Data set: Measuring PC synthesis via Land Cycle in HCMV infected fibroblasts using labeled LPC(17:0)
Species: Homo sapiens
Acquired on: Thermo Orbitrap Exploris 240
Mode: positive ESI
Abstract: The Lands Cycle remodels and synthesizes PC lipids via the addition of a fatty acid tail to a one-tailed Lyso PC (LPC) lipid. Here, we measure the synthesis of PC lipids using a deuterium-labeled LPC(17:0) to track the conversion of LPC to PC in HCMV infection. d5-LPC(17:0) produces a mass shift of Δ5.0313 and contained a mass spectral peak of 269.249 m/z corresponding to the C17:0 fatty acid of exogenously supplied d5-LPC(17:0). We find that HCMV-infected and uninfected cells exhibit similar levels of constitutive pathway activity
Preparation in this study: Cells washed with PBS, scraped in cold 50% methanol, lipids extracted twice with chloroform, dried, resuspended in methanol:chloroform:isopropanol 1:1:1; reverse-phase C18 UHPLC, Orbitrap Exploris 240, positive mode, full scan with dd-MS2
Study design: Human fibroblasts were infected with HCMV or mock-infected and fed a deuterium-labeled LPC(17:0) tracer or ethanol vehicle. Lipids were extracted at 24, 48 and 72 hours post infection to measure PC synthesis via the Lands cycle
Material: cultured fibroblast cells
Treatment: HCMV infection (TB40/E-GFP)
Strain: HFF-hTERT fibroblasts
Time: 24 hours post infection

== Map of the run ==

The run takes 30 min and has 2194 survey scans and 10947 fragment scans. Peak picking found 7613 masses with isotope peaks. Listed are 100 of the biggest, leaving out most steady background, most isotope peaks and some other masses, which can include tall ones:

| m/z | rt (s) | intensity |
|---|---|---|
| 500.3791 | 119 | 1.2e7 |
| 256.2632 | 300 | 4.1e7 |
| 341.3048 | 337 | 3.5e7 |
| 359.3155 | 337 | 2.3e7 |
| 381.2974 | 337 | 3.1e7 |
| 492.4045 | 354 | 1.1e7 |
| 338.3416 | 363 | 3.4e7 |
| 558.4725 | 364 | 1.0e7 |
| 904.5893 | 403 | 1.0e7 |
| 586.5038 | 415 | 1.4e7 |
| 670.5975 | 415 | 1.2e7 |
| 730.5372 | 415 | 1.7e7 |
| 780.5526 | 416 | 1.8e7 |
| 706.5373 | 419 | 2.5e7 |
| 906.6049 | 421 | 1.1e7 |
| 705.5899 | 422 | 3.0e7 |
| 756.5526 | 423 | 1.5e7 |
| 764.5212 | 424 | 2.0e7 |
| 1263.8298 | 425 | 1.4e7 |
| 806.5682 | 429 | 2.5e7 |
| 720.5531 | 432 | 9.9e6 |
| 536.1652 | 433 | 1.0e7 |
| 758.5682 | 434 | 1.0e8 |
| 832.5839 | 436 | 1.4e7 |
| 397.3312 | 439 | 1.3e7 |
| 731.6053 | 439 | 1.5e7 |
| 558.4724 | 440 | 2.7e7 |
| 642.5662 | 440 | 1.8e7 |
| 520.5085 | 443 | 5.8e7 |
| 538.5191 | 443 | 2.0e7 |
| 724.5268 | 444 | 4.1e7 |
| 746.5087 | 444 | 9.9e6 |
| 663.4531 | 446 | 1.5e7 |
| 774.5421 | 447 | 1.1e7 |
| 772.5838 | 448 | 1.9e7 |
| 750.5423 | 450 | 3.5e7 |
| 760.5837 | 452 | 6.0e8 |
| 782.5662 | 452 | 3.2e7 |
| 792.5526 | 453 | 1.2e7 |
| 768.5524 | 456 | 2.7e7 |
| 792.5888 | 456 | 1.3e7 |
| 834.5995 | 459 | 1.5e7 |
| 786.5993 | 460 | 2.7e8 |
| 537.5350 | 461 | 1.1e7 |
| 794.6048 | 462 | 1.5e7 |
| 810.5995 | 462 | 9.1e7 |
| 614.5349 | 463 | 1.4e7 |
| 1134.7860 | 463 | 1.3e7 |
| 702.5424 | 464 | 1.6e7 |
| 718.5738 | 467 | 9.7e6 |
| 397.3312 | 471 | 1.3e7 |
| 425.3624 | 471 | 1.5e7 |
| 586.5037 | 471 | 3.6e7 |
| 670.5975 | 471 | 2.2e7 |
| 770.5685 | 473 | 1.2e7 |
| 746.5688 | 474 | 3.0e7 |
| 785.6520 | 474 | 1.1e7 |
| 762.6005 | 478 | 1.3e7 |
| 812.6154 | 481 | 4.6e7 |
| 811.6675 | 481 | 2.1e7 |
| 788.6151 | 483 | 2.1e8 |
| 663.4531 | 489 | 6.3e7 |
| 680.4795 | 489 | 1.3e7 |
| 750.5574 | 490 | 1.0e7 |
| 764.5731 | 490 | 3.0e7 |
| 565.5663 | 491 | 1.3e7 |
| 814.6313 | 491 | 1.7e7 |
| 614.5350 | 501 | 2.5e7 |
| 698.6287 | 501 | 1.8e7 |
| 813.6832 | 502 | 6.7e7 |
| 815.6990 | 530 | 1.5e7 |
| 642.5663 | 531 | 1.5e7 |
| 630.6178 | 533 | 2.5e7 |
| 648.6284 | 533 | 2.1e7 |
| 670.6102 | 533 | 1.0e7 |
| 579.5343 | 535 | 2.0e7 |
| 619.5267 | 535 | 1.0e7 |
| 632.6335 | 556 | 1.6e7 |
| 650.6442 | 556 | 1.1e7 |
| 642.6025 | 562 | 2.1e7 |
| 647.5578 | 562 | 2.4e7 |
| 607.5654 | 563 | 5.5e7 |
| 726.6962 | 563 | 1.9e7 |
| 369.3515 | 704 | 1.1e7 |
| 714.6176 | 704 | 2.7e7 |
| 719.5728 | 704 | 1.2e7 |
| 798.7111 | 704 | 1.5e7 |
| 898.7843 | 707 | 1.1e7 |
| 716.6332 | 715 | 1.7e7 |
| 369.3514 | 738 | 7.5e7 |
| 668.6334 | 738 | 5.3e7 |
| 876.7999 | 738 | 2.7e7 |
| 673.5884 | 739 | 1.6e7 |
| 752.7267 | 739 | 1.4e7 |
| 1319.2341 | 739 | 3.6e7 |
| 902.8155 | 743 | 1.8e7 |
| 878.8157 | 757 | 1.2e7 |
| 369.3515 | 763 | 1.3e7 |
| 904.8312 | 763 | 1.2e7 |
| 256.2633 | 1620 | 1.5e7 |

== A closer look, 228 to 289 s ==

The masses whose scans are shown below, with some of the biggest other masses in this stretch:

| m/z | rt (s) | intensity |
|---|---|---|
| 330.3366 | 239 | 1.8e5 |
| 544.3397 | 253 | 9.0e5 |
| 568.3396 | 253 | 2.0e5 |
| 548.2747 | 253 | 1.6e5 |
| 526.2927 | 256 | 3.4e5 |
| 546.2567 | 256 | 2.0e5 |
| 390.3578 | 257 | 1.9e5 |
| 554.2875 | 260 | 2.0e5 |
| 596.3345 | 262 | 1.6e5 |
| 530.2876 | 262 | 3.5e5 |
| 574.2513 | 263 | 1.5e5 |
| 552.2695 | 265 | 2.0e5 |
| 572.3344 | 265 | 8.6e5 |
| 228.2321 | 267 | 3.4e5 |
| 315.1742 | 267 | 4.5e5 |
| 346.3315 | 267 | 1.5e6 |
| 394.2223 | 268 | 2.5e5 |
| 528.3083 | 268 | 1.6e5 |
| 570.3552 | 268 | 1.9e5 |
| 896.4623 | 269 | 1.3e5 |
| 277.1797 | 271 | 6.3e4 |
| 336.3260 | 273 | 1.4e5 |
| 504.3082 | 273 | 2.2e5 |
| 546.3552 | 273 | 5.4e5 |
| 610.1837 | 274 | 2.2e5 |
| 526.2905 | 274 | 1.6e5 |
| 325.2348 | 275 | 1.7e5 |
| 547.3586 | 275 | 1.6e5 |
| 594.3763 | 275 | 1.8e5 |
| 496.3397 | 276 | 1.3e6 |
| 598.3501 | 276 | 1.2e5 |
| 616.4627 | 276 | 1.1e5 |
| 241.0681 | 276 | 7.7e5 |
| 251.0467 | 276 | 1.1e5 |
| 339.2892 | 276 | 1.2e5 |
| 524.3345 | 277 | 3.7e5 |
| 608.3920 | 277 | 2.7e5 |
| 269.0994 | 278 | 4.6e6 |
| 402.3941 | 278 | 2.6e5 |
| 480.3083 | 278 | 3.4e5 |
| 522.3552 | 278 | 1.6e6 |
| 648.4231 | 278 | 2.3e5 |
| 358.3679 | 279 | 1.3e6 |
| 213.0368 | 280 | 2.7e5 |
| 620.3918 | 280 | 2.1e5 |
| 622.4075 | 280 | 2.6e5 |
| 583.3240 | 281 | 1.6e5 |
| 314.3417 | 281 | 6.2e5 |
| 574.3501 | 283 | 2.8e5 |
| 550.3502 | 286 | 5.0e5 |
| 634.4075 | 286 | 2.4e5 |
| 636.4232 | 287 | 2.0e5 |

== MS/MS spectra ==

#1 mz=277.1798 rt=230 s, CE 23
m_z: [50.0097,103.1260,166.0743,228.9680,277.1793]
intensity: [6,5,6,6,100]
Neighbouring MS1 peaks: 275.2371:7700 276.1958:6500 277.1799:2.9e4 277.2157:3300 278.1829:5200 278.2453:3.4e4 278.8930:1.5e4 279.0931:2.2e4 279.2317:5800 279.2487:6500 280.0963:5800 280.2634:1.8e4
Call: Best ion formula, uncertain: C17H25O3+. A better scan would help confirm this.

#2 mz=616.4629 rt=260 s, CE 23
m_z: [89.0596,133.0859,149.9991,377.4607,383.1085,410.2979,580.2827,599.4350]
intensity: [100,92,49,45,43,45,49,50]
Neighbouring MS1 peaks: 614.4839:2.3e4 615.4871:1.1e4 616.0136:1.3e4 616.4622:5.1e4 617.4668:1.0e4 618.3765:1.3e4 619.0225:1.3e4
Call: Best ion formula, uncertain: C30H66NO11+. (p = 0.63).
Fragment ions:
599.4350: C30H63O11+ (loss of NH3)
133.0859: C6H13O3+
89.0596: C4H9O2+
Ranked candidates for C30H62O11 [M+NH4]+:
CCCCCCCCCCOCCOCCOCCOCCOCCOCCOCCOCCOCCOCCO: 20%
something else: 80%

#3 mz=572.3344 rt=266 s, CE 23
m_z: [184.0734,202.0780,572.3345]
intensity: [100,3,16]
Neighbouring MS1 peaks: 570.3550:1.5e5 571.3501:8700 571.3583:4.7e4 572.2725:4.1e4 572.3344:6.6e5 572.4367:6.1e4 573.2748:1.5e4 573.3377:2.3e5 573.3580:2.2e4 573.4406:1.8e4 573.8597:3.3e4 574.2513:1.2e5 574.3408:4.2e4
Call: Best ion formula, uncertain: C29H51NO8P+. (p = 0.52).
Fragment ions:
572.3345: C29H51NO8P+ (precursor)
184.0734: C5H15NO4P+

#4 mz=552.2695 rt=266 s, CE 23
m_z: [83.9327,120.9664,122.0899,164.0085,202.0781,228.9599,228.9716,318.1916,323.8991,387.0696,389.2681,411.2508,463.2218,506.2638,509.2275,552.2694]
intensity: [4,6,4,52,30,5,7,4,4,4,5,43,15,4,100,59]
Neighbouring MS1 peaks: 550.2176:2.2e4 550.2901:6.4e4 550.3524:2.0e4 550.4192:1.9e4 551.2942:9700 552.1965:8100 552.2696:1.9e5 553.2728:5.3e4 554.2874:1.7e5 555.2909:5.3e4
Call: Best ion formula, uncertain: C26H44NNaO8P+.
Fragment ions:
552.2694: C26H44NNaO8P+ (precursor)
509.2275: C24H39NaO8P+ (loss of C2H5N)
506.2638: C25H42NNaO6P+ (loss of CH2O2)
463.2218: C23H37NaO6P+ (loss of C3H7NO2)
389.2681: C24H37O4+
164.0085: C2H8NNaO4P+

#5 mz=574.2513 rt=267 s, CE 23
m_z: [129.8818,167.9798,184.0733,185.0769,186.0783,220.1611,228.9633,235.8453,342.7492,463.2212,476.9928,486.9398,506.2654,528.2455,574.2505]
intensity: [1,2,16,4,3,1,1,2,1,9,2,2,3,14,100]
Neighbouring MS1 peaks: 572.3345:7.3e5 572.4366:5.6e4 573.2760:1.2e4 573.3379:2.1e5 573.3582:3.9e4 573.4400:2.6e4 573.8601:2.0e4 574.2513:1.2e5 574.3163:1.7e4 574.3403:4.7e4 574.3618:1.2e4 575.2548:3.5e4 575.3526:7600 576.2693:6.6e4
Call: Elutes with scan 4, and together they fit one molecule, C26H44NO8P, as [M+Na]+ there and [M+2Na-H]+ here. From this scan alone: Tentative formulas, best first: C30H37N3NaO7+ 0.43. Neutral losses: CH2O2 to 528.2455.

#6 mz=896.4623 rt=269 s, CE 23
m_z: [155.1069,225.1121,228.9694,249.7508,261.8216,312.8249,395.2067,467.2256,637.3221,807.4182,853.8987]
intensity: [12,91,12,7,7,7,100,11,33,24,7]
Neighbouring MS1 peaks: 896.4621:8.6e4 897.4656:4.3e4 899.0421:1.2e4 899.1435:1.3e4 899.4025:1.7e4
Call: Best ion formula, uncertain: C45H70NO17+. (p = 0.85). Likely class: Carboxylic acids and derivatives.
Fragment ions:
637.3221: C33H49O12+
467.2256: C34H29NO+•
395.2067: C21H31O7+
225.1121: C12H17O4+
155.1069: C9H15O2+

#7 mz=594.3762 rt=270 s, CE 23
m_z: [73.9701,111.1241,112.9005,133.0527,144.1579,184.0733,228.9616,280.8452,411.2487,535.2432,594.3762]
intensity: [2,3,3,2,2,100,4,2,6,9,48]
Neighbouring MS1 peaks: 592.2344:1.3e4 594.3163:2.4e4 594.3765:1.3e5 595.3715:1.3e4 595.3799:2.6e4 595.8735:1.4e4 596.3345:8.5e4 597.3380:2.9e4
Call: A weak lead: PC 21:1;O, C29H56NO9P, [M+H]+. (p = 0.68).
Fragment ions:
594.3762: C29H57NO9P+ (precursor)
184.0733: C5H15NO4P+

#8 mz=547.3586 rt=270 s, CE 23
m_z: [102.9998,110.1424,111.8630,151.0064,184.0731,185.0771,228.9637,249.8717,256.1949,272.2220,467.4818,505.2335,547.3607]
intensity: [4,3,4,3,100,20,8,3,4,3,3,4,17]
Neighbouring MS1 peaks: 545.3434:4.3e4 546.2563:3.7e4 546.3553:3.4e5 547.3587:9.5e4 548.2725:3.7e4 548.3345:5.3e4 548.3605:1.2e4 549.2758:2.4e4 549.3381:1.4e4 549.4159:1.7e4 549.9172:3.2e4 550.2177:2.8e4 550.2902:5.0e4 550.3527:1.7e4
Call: A weak lead: LPC 20:3, C28H52NO7P, [M+H]+. What was isolated is the M+1 isotope of that ion. (p = 0.61)

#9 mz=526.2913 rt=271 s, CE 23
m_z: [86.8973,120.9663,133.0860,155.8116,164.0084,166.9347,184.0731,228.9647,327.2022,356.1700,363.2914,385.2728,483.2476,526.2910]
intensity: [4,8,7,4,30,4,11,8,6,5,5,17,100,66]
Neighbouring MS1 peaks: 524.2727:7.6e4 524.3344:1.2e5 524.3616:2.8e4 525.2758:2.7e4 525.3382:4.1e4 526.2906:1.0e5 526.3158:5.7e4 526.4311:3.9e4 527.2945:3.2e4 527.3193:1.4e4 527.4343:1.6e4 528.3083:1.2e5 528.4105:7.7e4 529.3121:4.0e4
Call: Best ion formula, uncertain: C25H46NNaO7P+. (p = 0.57). Likely class: Glycerophospholipids.
Fragment ions:
526.2910: C25H46NNaO7P+ (precursor)
483.2476: C23H41NaO7P+ (loss of C2H5N)
164.0084: C2H8NNaO4P+

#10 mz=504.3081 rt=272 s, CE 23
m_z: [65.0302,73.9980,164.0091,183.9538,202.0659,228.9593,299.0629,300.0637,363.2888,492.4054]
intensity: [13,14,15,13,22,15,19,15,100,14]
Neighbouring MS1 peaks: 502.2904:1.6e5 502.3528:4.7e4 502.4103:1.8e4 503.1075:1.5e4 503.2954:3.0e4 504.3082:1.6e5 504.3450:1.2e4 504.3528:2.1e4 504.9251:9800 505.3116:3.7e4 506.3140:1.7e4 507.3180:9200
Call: [M+H]+ of LPE 20:3, C25H46NO7P (rule-based lipid annotation).
Fragment ions:
363.2888: C23H39O3+
202.0659: C15H8N+

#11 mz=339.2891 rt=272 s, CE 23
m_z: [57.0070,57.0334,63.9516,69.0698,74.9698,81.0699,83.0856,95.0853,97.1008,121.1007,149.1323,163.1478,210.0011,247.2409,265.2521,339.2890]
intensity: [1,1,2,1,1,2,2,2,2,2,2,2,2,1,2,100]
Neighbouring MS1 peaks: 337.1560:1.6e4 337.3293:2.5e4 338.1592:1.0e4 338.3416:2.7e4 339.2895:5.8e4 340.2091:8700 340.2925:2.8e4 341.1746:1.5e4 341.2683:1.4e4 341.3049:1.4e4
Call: Ion formula C21H39O3+; adduct and structure open. (p = 0.99). Likely class: Glycerolipids.
Fragment ions:
339.2890: C21H39O3+ (precursor)
265.2521: C18H33O+ (loss of C3H6O2)
247.2409: C18H31+ (loss of C3H8O3)
163.1478: C12H19+
149.1323: C11H17+
121.1007: C9H13+
97.1008: C7H13+
95.0853: C7H11+
83.0856: C6H11+
81.0699: C6H9+
69.0698: C5H9+
57.0334: C3H5O+

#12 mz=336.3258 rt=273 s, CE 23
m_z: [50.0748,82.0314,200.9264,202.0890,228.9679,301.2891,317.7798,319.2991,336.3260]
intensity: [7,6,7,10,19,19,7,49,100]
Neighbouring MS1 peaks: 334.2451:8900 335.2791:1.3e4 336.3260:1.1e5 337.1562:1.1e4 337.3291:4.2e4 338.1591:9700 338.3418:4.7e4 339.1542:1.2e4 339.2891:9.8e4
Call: Best ion formula, uncertain: C22H42NO+. (p = 0.87).
Fragment ions:
336.3260: C22H42NO+ (precursor)
319.2991: C22H39O+ (loss of NH3)
301.2891: C22H37+ (loss of H2O + NH3)

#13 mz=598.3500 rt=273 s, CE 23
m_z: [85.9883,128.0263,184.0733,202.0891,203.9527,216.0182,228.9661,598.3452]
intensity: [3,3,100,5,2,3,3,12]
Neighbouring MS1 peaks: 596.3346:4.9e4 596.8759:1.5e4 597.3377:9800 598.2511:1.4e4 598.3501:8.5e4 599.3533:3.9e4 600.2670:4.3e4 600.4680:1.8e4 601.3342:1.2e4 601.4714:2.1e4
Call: Best ion formula, uncertain: C31H53NO8P+. (p = 0.51). Likely class: Glycerophospholipids.
Fragment ions:
598.3452: C31H53NO8P+ (precursor)
184.0733: C5H15NO4P+

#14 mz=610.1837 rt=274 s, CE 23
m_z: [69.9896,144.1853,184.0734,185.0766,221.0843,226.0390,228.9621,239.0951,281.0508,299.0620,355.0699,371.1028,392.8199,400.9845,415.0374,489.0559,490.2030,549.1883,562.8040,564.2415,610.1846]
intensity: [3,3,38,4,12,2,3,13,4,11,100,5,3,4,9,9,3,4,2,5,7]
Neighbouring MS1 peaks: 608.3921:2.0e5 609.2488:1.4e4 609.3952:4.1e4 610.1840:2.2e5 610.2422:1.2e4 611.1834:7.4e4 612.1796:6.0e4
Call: Likely siloxane background ion. (p = 0.95)

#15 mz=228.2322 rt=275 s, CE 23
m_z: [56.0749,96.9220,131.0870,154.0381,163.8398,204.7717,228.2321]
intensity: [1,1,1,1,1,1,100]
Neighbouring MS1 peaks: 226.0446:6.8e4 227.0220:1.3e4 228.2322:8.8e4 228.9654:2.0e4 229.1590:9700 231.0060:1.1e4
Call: Best ion formula, uncertain: C14H30NO+. A better scan would help confirm this.

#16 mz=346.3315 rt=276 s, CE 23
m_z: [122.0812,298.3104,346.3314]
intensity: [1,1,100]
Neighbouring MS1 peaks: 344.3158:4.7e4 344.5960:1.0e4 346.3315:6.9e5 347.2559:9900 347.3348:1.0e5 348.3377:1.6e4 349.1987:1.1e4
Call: Ion formula C20H44NO3+; adduct and structure open. (p = 0.99).
Fragment ions:
346.3314: C20H44NO3+ (precursor)
298.3104: C19H40NO+ (loss of CH4O2)
122.0812: C4H12NO3+

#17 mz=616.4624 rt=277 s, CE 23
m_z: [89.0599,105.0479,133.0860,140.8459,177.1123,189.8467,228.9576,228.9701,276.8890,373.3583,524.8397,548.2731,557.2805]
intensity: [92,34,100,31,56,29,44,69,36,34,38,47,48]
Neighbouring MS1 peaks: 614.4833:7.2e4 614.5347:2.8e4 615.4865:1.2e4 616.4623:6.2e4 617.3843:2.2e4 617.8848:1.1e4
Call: [M+NH4]+ of C30H62O11; a weak lead is CCCCCCCCCCOCCOCCOCCOCCOCCOCCOCCOCCOCCOCCO or something close to it.

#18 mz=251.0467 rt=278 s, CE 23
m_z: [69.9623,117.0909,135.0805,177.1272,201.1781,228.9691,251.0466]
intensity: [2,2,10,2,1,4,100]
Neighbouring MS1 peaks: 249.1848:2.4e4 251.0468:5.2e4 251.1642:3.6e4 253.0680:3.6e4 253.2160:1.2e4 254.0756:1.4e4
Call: No confident match or formula.

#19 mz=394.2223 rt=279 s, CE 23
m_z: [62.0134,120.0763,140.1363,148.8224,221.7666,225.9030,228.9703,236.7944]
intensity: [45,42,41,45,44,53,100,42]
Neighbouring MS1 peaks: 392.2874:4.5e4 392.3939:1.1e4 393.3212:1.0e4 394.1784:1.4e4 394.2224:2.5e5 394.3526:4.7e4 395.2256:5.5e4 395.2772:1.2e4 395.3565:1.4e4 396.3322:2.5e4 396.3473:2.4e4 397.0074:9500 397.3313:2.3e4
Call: Best ion formula, uncertain: C21H32NO6+. A better scan would help confirm this. Much of the strong signal is not assigned to this ion.

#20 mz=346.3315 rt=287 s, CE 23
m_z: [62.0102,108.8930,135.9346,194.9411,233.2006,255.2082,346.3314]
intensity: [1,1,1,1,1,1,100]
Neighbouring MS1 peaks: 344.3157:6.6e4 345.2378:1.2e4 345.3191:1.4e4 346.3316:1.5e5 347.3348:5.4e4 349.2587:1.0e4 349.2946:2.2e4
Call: Ion formula C20H44NO3+; adduct and structure open. A better scan would help confirm this.

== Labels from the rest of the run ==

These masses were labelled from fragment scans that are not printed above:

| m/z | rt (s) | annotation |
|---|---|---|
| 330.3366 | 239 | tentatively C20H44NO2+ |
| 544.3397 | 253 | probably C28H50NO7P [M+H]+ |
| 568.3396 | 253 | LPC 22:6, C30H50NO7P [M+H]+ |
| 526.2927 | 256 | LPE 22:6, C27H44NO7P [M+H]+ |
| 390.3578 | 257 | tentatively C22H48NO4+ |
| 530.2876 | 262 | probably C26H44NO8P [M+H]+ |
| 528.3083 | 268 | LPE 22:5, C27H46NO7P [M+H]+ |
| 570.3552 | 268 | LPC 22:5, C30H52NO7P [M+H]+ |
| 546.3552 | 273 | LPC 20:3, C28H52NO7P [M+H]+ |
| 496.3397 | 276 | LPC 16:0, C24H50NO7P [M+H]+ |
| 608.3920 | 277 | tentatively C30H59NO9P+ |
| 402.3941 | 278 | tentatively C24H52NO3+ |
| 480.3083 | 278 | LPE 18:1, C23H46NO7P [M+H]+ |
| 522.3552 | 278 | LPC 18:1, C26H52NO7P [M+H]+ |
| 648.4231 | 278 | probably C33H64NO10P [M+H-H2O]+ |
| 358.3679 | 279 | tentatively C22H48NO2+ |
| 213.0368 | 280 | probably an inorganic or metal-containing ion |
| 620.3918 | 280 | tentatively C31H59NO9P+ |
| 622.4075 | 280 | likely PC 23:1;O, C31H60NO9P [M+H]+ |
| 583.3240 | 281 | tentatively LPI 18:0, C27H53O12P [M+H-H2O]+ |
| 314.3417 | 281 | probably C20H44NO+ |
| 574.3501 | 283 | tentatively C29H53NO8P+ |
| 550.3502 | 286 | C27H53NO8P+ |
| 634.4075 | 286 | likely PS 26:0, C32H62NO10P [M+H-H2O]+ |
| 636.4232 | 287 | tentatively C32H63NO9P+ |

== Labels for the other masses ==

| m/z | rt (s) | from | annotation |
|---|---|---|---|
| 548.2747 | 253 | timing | probably [M+Na]+ of the molecule that gives 526.2927 (LPE 22:6) |
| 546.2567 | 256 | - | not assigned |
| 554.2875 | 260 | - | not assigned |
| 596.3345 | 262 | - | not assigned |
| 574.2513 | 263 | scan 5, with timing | probably [M+2Na-H]+ of the molecule that gives 530.2876 (C26H44NO8P) |
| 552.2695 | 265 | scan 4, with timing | probably [M+Na]+ of the molecule that gives 530.2876 (C26H44NO8P) |
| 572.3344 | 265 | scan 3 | tentatively C29H51NO8P+ |
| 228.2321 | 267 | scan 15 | tentatively C14H30NO+ |
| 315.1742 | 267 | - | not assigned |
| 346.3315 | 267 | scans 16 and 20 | C20H44NO3+ |
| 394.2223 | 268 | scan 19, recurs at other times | tentatively C21H32NO6+ (the spectrum may be mixed) (perhaps background, or a peak's tail) |
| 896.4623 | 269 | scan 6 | tentatively C45H70NO17+ |
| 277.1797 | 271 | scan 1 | tentatively C17H25O3+ |
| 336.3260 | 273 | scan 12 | tentatively C22H42NO+ |
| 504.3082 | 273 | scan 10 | LPE 20:3, C25H46NO7P [M+H]+ |
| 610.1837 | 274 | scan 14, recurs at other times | probably a siloxane background ion (perhaps background, or a peak's tail) |
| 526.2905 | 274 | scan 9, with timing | probably [M+Na]+ of the molecule that gives 504.3082 (LPE 20:3) |
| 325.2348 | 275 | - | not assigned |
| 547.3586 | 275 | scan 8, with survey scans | probably an isotope peak of 546.3552 |
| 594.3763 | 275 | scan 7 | tentatively PC 21:1;O, C29H56NO9P [M+H]+ |
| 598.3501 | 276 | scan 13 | tentatively C31H53NO8P+ |
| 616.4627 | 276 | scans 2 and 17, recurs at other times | tentatively CCCCCCCCCCOCCOCCOCCOCCOCCOCCOCCOCCOCCOCCO or an isomer, C30H62O11 [M+NH4]+, usually a lab contaminant (perhaps background, or a peak's tail) |
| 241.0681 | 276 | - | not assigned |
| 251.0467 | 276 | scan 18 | not assigned |
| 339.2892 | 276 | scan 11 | C21H39O3+ |
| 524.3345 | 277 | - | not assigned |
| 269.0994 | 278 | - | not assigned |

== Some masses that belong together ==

- At 256 s, 2 masses probably come from one molecule, LPE 22:6 (C27H44NO7P): 526.2927 [M+H]+ and 548.2747 [M+Na]+.
- At 262 s, 3 masses probably come from one molecule, C26H44NO8P: 530.2876 [M+H]+, 552.2695 [M+Na]+ and 574.2513 [M+2Na-H]+.
- At 273 s, 2 masses probably come from one molecule, LPE 20:3 (C25H46NO7P): 504.3082 [M+H]+ and 526.2905 [M+Na]+.